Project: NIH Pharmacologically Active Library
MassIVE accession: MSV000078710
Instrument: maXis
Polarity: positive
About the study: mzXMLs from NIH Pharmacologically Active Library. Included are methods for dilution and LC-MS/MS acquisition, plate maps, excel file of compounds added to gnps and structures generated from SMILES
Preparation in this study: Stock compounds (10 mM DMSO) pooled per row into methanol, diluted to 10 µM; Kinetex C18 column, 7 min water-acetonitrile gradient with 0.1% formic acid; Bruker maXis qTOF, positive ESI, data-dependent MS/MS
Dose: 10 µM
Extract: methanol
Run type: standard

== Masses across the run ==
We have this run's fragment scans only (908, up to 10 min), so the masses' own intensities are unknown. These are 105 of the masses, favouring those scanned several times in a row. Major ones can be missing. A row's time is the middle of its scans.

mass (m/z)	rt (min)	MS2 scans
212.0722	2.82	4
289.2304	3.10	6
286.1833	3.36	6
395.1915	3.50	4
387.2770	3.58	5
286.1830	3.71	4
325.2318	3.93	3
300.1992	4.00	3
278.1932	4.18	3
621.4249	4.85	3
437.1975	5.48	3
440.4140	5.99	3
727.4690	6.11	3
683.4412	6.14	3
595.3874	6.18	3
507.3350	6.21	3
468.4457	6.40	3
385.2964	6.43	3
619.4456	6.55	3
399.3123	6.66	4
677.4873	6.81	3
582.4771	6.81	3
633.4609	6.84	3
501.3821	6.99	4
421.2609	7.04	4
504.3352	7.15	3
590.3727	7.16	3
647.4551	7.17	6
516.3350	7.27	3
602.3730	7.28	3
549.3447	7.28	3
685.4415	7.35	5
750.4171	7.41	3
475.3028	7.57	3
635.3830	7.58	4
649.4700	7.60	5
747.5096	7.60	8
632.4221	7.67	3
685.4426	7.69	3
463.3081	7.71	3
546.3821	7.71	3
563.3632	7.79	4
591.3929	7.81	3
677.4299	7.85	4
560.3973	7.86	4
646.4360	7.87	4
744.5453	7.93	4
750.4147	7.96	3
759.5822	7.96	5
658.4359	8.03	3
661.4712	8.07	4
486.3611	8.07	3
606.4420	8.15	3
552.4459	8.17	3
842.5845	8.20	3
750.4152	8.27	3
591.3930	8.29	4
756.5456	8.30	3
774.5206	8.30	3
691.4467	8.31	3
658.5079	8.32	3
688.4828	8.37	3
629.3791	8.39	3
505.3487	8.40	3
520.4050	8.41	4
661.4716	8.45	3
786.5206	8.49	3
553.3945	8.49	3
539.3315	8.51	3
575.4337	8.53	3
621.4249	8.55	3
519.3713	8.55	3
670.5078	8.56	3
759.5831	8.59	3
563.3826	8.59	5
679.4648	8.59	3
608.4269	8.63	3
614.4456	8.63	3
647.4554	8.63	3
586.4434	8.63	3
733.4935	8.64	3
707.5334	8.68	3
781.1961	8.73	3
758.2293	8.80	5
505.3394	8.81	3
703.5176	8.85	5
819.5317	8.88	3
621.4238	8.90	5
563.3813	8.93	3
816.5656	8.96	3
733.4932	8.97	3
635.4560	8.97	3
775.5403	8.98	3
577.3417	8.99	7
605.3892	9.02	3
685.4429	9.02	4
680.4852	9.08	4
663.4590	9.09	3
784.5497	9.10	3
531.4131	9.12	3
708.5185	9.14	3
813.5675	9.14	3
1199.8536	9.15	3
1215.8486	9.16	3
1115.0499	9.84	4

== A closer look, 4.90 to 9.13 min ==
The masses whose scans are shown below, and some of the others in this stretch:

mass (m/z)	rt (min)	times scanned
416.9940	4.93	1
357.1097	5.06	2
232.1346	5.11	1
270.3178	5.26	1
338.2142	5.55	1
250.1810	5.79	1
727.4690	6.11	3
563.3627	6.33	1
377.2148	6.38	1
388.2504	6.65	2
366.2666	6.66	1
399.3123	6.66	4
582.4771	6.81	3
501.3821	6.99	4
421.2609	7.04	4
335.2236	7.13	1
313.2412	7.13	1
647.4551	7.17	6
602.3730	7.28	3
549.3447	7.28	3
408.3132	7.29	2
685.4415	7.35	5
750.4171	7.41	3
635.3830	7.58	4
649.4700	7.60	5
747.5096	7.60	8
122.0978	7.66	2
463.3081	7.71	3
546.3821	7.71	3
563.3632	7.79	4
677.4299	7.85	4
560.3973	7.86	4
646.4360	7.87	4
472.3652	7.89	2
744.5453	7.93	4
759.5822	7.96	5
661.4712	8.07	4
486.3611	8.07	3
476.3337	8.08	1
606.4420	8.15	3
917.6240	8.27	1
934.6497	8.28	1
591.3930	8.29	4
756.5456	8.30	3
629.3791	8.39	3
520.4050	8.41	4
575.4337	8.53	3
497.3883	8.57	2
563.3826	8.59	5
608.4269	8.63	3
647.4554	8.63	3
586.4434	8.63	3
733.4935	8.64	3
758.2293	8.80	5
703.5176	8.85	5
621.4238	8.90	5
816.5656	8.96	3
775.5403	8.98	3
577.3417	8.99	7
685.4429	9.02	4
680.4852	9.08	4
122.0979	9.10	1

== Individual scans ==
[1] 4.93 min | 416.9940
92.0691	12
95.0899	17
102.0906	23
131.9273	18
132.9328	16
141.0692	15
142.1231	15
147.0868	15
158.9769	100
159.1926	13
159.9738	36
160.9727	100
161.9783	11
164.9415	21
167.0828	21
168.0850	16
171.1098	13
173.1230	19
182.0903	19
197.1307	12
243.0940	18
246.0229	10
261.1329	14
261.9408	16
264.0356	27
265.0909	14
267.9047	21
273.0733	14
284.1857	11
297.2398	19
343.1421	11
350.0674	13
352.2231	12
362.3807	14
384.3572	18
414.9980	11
Reads as inorganic or metal-containing ion. A better scan would help confirm this.

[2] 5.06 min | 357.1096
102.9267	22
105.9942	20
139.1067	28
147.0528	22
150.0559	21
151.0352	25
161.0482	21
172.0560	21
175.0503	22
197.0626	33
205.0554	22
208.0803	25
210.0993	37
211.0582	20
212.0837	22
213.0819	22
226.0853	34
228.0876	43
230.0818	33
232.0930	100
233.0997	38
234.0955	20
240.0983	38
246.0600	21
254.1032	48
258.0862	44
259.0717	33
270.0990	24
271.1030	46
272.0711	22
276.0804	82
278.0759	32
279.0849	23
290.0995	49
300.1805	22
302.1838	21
Tentative composition C16H16F3N2O4+. A better scan would help confirm this.
Candidates for C16H15F3N2O4 [M+H]+, with the chance of each: Bay K8644, COC(=O)C1=C(C)NC(C)=C([N+](=O)[O-])C1c1ccccc1C(F)(F)F (0.30); COC(O)=C1C(C)=NC(C)=C([N+](=O)[O-])C1c1ccccc1C(F)(F)F (0.09); COC(=O)C1=C(C)NC(c2ccccc2C(F)(F)F)C([N+](=O)[O-])=C1C (0.04); COC(=O)C1=C(C)N=C(C)C([N+](=O)[O-])C1c1ccccc1C(F)(F)F (0.03); something else (0.54)
Peak formulas, by exact mass: m/z 278.0759 C15H11F3NO+; m/z 259.0717 C13H11N2O4+; m/z 105.9942 C2HFNO3+

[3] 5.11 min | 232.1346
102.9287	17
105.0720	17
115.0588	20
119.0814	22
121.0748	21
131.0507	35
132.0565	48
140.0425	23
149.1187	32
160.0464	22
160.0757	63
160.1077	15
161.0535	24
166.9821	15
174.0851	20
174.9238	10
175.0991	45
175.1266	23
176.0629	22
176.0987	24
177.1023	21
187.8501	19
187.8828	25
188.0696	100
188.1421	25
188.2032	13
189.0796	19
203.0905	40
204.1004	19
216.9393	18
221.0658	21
[M+H]+ of C14H17NO2; best candidate, uncertain: 7-Diethylamino-4-methylcoumarin, CCN(CC)c1ccc2c(C)cc(=O)oc2c1. Much of the strong signal is not assigned to this ion.

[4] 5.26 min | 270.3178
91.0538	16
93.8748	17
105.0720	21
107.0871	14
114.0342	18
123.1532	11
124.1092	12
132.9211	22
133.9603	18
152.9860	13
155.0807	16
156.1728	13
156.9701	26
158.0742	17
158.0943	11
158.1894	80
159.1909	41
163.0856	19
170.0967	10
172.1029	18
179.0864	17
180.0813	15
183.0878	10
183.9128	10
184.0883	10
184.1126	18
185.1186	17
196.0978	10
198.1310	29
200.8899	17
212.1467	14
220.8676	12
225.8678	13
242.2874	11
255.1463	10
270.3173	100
Tentative composition C18H40N+. A better scan would help confirm this. Much of the strong signal is not assigned to this ion.

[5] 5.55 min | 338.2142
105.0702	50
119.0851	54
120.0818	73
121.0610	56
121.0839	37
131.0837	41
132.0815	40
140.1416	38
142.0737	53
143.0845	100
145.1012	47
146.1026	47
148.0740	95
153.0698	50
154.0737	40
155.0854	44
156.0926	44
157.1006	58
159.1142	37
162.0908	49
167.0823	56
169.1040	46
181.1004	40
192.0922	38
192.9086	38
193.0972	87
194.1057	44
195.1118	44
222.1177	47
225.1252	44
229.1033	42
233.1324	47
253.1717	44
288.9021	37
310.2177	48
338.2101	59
[M+H]+ of C22H27NO2; best candidate, uncertain: Danazol, C#CC1(O)CCC2C3CCC4=Cc5oncc5CC4(C)C3CCC21C.
Candidates for C22H27NO2 [M+H]+, with the chance of each: Danazol, C#CC1(O)CCC2C3CCC4=Cc5oncc5CC4(C)C3CCC21C (0.57); something else (0.43)
Peak formulas, by exact mass: m/z 338.2101 precursor; m/z 310.2177 C21H28NO+; m/z 233.1324 C18H17+; m/z 225.1252 C16H17O+; m/z 181.1004 C14H13+; m/z 162.0908 C10H12NO+; m/z 157.1006 C12H13+; m/z 155.0854 C12H11+; m/z 153.0698 C12H9+; m/z 148.0740 C9H10NO+; m/z 145.1012 C11H13+; m/z 143.0845 C11H11+; m/z 140.1416 C9H18N+; m/z 132.0815 C9H10N+; m/z 131.0837 C10H11+; m/z 120.0818 C8H10N+; m/z 119.0851 C9H11+; m/z 105.0702 C8H9+

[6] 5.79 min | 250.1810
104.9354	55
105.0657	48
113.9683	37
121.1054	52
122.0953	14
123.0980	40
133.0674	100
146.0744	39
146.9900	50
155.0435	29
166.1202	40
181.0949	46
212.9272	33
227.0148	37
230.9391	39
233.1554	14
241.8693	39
Tentative composition C15H24NO2+. Another ion of the same compound would help confirm this. Much of the strong signal is not assigned to this ion.

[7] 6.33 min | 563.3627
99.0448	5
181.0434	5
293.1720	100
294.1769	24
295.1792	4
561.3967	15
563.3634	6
Tentative composition C30H52NaO8+. A better scan would help confirm this.
Peak formulas, by exact mass: m/z 99.0448 C5H7O2+

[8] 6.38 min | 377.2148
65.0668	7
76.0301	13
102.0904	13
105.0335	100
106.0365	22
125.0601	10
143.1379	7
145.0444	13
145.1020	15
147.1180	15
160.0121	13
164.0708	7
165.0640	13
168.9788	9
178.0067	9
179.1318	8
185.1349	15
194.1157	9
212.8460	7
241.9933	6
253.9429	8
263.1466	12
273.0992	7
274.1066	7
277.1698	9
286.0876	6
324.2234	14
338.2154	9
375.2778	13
[M+H]+ of C25H28O3; a weak lead is estradiol benzoate, CC12CCC3c4ccc(OC(=O)c5ccccc5)cc4CCC3C1CCC2O or something close to it.
Candidates for C25H28O3 [M+H]+, with the chance of each: estradiol benzoate, CC12CCC3c4ccc(OC(=O)c5ccccc5)cc4CCC3C1CCC2O (0.21); something else (0.79)
Peak formulas, by exact mass: m/z 147.1180 C11H15+; m/z 145.1020 C11H13+; m/z 125.0601 C7H9O2+; m/z 105.0335 C7H5O+

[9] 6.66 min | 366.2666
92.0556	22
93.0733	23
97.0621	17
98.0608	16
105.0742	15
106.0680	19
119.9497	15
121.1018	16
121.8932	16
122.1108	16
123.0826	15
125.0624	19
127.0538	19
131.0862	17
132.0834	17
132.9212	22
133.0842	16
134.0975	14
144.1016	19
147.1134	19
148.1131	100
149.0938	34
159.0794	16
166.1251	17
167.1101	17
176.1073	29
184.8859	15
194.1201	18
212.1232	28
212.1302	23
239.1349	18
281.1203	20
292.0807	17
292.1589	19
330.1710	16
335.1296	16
Tentative composition C21H36NO4+. A better scan would help confirm this. Much of the strong signal is not assigned to this ion.

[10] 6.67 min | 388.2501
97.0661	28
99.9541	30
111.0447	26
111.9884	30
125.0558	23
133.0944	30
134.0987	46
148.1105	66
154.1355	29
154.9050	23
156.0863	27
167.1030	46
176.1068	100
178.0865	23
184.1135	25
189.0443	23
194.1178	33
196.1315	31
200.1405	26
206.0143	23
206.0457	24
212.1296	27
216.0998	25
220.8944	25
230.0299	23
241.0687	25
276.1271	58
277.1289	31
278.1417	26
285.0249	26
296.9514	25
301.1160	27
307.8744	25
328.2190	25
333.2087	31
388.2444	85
Tentative composition C21H35NNaO4+. Another ion of the same compound would help confirm this.

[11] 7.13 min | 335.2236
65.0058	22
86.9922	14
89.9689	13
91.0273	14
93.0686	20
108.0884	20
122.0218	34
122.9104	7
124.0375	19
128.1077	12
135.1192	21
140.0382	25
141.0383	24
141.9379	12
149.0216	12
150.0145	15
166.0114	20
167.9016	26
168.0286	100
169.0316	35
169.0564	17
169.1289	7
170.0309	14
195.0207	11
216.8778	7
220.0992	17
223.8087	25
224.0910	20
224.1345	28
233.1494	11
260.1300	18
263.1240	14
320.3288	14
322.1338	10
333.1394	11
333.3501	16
Composition C18H32NaO4+; not identified further. Another ion of the same compound would help confirm this. Much of the strong signal is not assigned to this ion.

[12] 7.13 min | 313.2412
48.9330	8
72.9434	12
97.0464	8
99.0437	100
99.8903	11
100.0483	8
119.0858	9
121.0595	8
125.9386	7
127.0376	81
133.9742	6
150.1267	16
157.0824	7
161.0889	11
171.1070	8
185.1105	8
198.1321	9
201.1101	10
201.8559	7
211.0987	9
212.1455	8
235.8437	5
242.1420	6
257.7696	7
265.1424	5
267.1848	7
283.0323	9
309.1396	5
C18H33O4+; most likely C18H32O4 as [M+H]+. No structure assigned. A better scan would help confirm this.
Peak formulas, by exact mass: m/z 201.1101 C10H17O4+; m/z 127.0376 C6H7O3+; m/z 119.0858 C9H11+; m/z 99.0437 C5H7O2+

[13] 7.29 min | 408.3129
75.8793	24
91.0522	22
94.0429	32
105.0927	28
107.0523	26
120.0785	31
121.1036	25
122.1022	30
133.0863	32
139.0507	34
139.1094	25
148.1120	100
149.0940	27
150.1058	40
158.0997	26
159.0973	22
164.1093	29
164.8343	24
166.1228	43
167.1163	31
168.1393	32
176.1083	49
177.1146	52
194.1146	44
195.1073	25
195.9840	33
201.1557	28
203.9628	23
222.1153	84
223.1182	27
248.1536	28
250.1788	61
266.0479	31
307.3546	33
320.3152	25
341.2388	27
Tentative composition C24H42NO4+. Much of the strong signal is not assigned to this ion.

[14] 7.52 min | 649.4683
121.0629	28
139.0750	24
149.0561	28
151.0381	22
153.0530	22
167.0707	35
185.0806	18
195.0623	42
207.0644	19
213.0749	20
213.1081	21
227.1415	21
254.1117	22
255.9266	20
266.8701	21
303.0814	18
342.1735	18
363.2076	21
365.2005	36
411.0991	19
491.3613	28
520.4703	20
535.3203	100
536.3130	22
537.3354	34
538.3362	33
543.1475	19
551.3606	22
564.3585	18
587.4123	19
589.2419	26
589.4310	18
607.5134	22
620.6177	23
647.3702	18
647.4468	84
Tentative composition C42H64O3P+. The selected precursor is its M+2 isotope peak.

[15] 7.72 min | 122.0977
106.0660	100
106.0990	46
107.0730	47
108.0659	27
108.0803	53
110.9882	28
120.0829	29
[M+H]+ of C8H11N; best candidate, uncertain: N,N-Dimethylaniline, CN(C)c1ccccc1. Likely class: Pyridines and derivatives.
Candidates for C8H11N [M+H]+, with the chance of each: N,N-Dimethylaniline, CN(C)c1ccccc1 (0.56); 2,4,6-Trimethylpyridine, Cc1cc(C)nc(C)c1 (0.05); something else (0.39)
Peak formulas, by exact mass: m/z 108.0803 C7H10N+; m/z 106.0660 C7H8N+

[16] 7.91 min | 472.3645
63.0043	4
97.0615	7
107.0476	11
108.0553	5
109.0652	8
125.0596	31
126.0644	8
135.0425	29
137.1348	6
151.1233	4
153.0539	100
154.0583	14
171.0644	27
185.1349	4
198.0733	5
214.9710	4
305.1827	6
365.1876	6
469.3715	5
C26H50NO6+; most likely C26H46O6 as [M+NH4]+. No structure assigned. Another ion of the same compound would help confirm this.
Peak formulas, by exact mass: m/z 198.0733 C9H12NO4+; m/z 171.0644 C8H11O4+; m/z 153.0539 C8H9O3+; m/z 135.0425 C8H7O2+; m/z 125.0596 C7H9O2+; m/z 109.0652 C7H9O+; m/z 107.0476 C7H7O+

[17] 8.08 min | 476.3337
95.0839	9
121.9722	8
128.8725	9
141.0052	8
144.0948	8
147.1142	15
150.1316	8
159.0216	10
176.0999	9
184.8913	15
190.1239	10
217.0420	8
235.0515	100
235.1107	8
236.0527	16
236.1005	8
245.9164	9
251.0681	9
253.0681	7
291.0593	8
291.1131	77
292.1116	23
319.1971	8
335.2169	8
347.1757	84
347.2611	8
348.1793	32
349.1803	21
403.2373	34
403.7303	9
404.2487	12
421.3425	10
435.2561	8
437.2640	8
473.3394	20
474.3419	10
Composition C28H47NO3P+; not identified further. Likely class: Benzene and substituted derivatives.
Peak formulas, by exact mass: m/z 403.2373 C24H36O3P+; m/z 347.1757 C20H28O3P+; m/z 292.1116 C15H19NO3P+; m/z 291.1131 C16H20O3P+; m/z 95.0839 C7H11+

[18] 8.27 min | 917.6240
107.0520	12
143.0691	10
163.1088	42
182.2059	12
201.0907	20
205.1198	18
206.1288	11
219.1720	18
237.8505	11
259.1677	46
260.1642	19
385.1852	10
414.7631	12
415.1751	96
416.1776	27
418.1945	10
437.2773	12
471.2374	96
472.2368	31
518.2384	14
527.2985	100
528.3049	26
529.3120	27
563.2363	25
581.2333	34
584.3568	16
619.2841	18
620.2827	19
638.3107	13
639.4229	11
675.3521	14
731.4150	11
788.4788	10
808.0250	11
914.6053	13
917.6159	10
[M+H]+ of C56H84O10; best candidate, uncertain: CC(C)(C)c1cc(CCC(=O)OCC(CO)(COC(=O)CCc2cc(C(C)(C)C)c(O)c(C(C)(C)C)c2)COC(=O)CCc2cc(C(C)(C)C)c(O)c(C(C)(C)C)c2)cc(C(C)(C)C)c1O. A better scan would help confirm this.
Candidates for C56H84O10 [M+H]+, with the chance of each: CC(C)(C)c1cc(CCC(=O)OCC(CO)(COC(=O)CCc2cc(C(C)(C)C)c(O)c(C(C)(C)C)c2)COC(=O)CCc2cc(C(C)(C)C)c(O)c(C(C)(C)C)c2)cc(C(C)(C)C)c1O (0.57); something else (0.43)
Peak formulas, by exact mass: m/z 917.6159 precursor; m/z 731.4150 C44H59O9+; m/z 675.3521 C40H51O9+; m/z 639.4229 C39H59O7+; m/z 619.2841 C36H43O9+; m/z 581.2333 C32H37O10+; m/z 529.3120 C31H45O7+; m/z 527.2985 C31H43O7+; m/z 471.2374 C27H35O7+; m/z 437.2773 C21H41O9+; m/z 415.1751 C23H27O7+; m/z 385.1852 C19H29O8+; m/z 259.1677 C17H23O2+; m/z 219.1720 C15H23O+; m/z 205.1198 C13H17O2+; m/z 201.0907 C13H13O2+; m/z 143.0691 C7H11O3+

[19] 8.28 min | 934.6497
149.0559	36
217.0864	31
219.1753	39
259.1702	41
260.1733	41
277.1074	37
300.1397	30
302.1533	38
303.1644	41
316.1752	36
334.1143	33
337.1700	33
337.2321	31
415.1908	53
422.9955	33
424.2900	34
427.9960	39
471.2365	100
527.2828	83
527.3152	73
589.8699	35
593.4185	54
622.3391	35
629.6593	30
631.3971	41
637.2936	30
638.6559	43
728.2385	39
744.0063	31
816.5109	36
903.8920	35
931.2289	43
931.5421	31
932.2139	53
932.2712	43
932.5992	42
Tentative composition C56H88NO10+. Another ion of the same compound would help confirm this.
Peak formulas, by exact mass: m/z 637.2936 C36H45O10+; m/z 631.3971 C40H55O6+; m/z 622.3391 C36H48NO8+; m/z 527.2828 C27H43O10+; m/z 471.2365 C27H35O7+; m/z 424.2900 C20H42NO8+; m/z 334.1143 C13H20NO9+; m/z 316.1752 C15H26NO6+; m/z 302.1533 C21H20NO+; m/z 277.1074 C15H17O5+; m/z 259.1702 C17H23O2+; m/z 219.1753 C15H23O+; m/z 217.0864 C13H13O3+

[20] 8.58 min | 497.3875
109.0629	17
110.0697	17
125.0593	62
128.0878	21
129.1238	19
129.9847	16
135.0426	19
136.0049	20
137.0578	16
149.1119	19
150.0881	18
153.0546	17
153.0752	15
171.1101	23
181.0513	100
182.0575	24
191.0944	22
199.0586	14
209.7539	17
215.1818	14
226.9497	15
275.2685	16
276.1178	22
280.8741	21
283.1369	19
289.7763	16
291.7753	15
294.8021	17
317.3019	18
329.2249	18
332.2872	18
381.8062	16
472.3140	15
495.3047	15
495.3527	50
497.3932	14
Tentative composition C29H53O6+. Another ion of the same compound would help confirm this. Much of the strong signal is not assigned to this ion.

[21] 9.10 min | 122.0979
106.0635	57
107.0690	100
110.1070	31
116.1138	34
Composition C8H12N+; not identified further. A better scan would help confirm this. Much of the strong signal is not assigned to this ion.

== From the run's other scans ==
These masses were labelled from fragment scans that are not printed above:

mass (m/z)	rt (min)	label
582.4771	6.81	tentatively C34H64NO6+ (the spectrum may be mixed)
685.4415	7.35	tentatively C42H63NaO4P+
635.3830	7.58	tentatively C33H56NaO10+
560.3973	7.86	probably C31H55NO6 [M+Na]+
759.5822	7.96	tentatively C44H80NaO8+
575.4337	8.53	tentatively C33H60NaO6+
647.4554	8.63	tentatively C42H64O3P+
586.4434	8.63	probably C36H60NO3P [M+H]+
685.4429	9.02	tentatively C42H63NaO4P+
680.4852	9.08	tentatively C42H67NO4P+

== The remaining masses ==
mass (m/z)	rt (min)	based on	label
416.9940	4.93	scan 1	probably an inorganic or metal-containing ion
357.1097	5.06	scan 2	tentatively C16H16F3N2O4+
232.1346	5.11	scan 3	tentatively 7-Diethylamino-4-methylcoumarin, C14H17NO2 [M+H]+ (the spectrum may be mixed), usually a lab contaminant
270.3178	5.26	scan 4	tentatively C18H40N+ (the spectrum may be mixed)
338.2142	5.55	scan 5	tentatively Danazol, C22H27NO2 [M+H]+
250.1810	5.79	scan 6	tentatively C15H24NO2+ (the spectrum may be mixed)
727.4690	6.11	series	probably a PEG-type polymer or detergent, in a series 44.026 Da apart in neutral mass
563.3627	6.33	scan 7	tentatively C30H52NaO8+
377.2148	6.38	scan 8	tentatively estradiol benzoate or an isomer, C25H28O3 [M+H]+
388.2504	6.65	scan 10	tentatively C21H35NNaO4+
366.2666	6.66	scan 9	tentatively C21H36NO4+ (the spectrum may be mixed)
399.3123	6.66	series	probably a PEG-type polymer or detergent, in a series 44.026 Da apart in neutral mass
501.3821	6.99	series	probably a PEG-type polymer or detergent, in a series 44.026 Da apart in neutral mass
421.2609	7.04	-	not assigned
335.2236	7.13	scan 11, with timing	probably [M+Na]+ of the molecule that gives 313.2412 (C18H32O4)
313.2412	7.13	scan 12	probably C18H32O4 [M+H]+
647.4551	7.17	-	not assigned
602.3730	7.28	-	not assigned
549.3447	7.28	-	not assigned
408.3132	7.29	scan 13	tentatively C24H42NO4+ (the spectrum may be mixed)
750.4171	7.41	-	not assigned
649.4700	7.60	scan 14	perhaps an isotope peak of C42H64O3P+
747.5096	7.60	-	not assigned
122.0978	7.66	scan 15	tentatively N,N-Dimethylaniline, C8H11N [M+H]+, usually a lab contaminant
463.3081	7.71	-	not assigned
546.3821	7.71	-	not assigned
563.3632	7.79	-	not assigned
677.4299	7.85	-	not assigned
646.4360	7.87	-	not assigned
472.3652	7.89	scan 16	probably C26H46O6 [M+NH4]+
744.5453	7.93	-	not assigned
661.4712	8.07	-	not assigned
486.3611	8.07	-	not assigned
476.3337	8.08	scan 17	C28H47NO3P+
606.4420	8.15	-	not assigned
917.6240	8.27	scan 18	tentatively CC(C)(C)c1cc(CCC(=O)OCC(CO)(COC(=O)CCc2cc(C(C)(C)C)c(O)c(C(C)(C)C)c2)COC(=O)CCc2cc(C(C)(C)C)c(O)c(C(C)(C)C)c2)cc(C(C)(C)C)c1O, C56H84O10 [M+H]+, usually a lab contaminant
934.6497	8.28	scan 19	tentatively C56H88NO10+
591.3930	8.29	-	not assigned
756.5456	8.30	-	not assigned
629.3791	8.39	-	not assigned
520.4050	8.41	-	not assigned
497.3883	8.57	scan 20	tentatively C29H53O6+ (the spectrum may be mixed)
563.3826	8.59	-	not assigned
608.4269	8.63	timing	probably [M+Na]+ of the molecule that gives 586.4434 (C36H60NO3P)
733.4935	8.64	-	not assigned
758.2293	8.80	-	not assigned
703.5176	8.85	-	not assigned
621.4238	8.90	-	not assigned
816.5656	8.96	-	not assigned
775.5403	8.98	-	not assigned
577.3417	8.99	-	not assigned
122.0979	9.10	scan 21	probably C8H12N+ (the spectrum may be mixed)

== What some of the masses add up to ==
- At 7.13 min, 2 masses probably come from one molecule, C18H32O4: 313.2412 [M+H]+ and 335.2236 [M+Na]+.
- At 8.63 min, 2 masses probably come from one molecule, C36H60NO3P: 586.4434 [M+H]+ and 608.4269 [M+Na]+.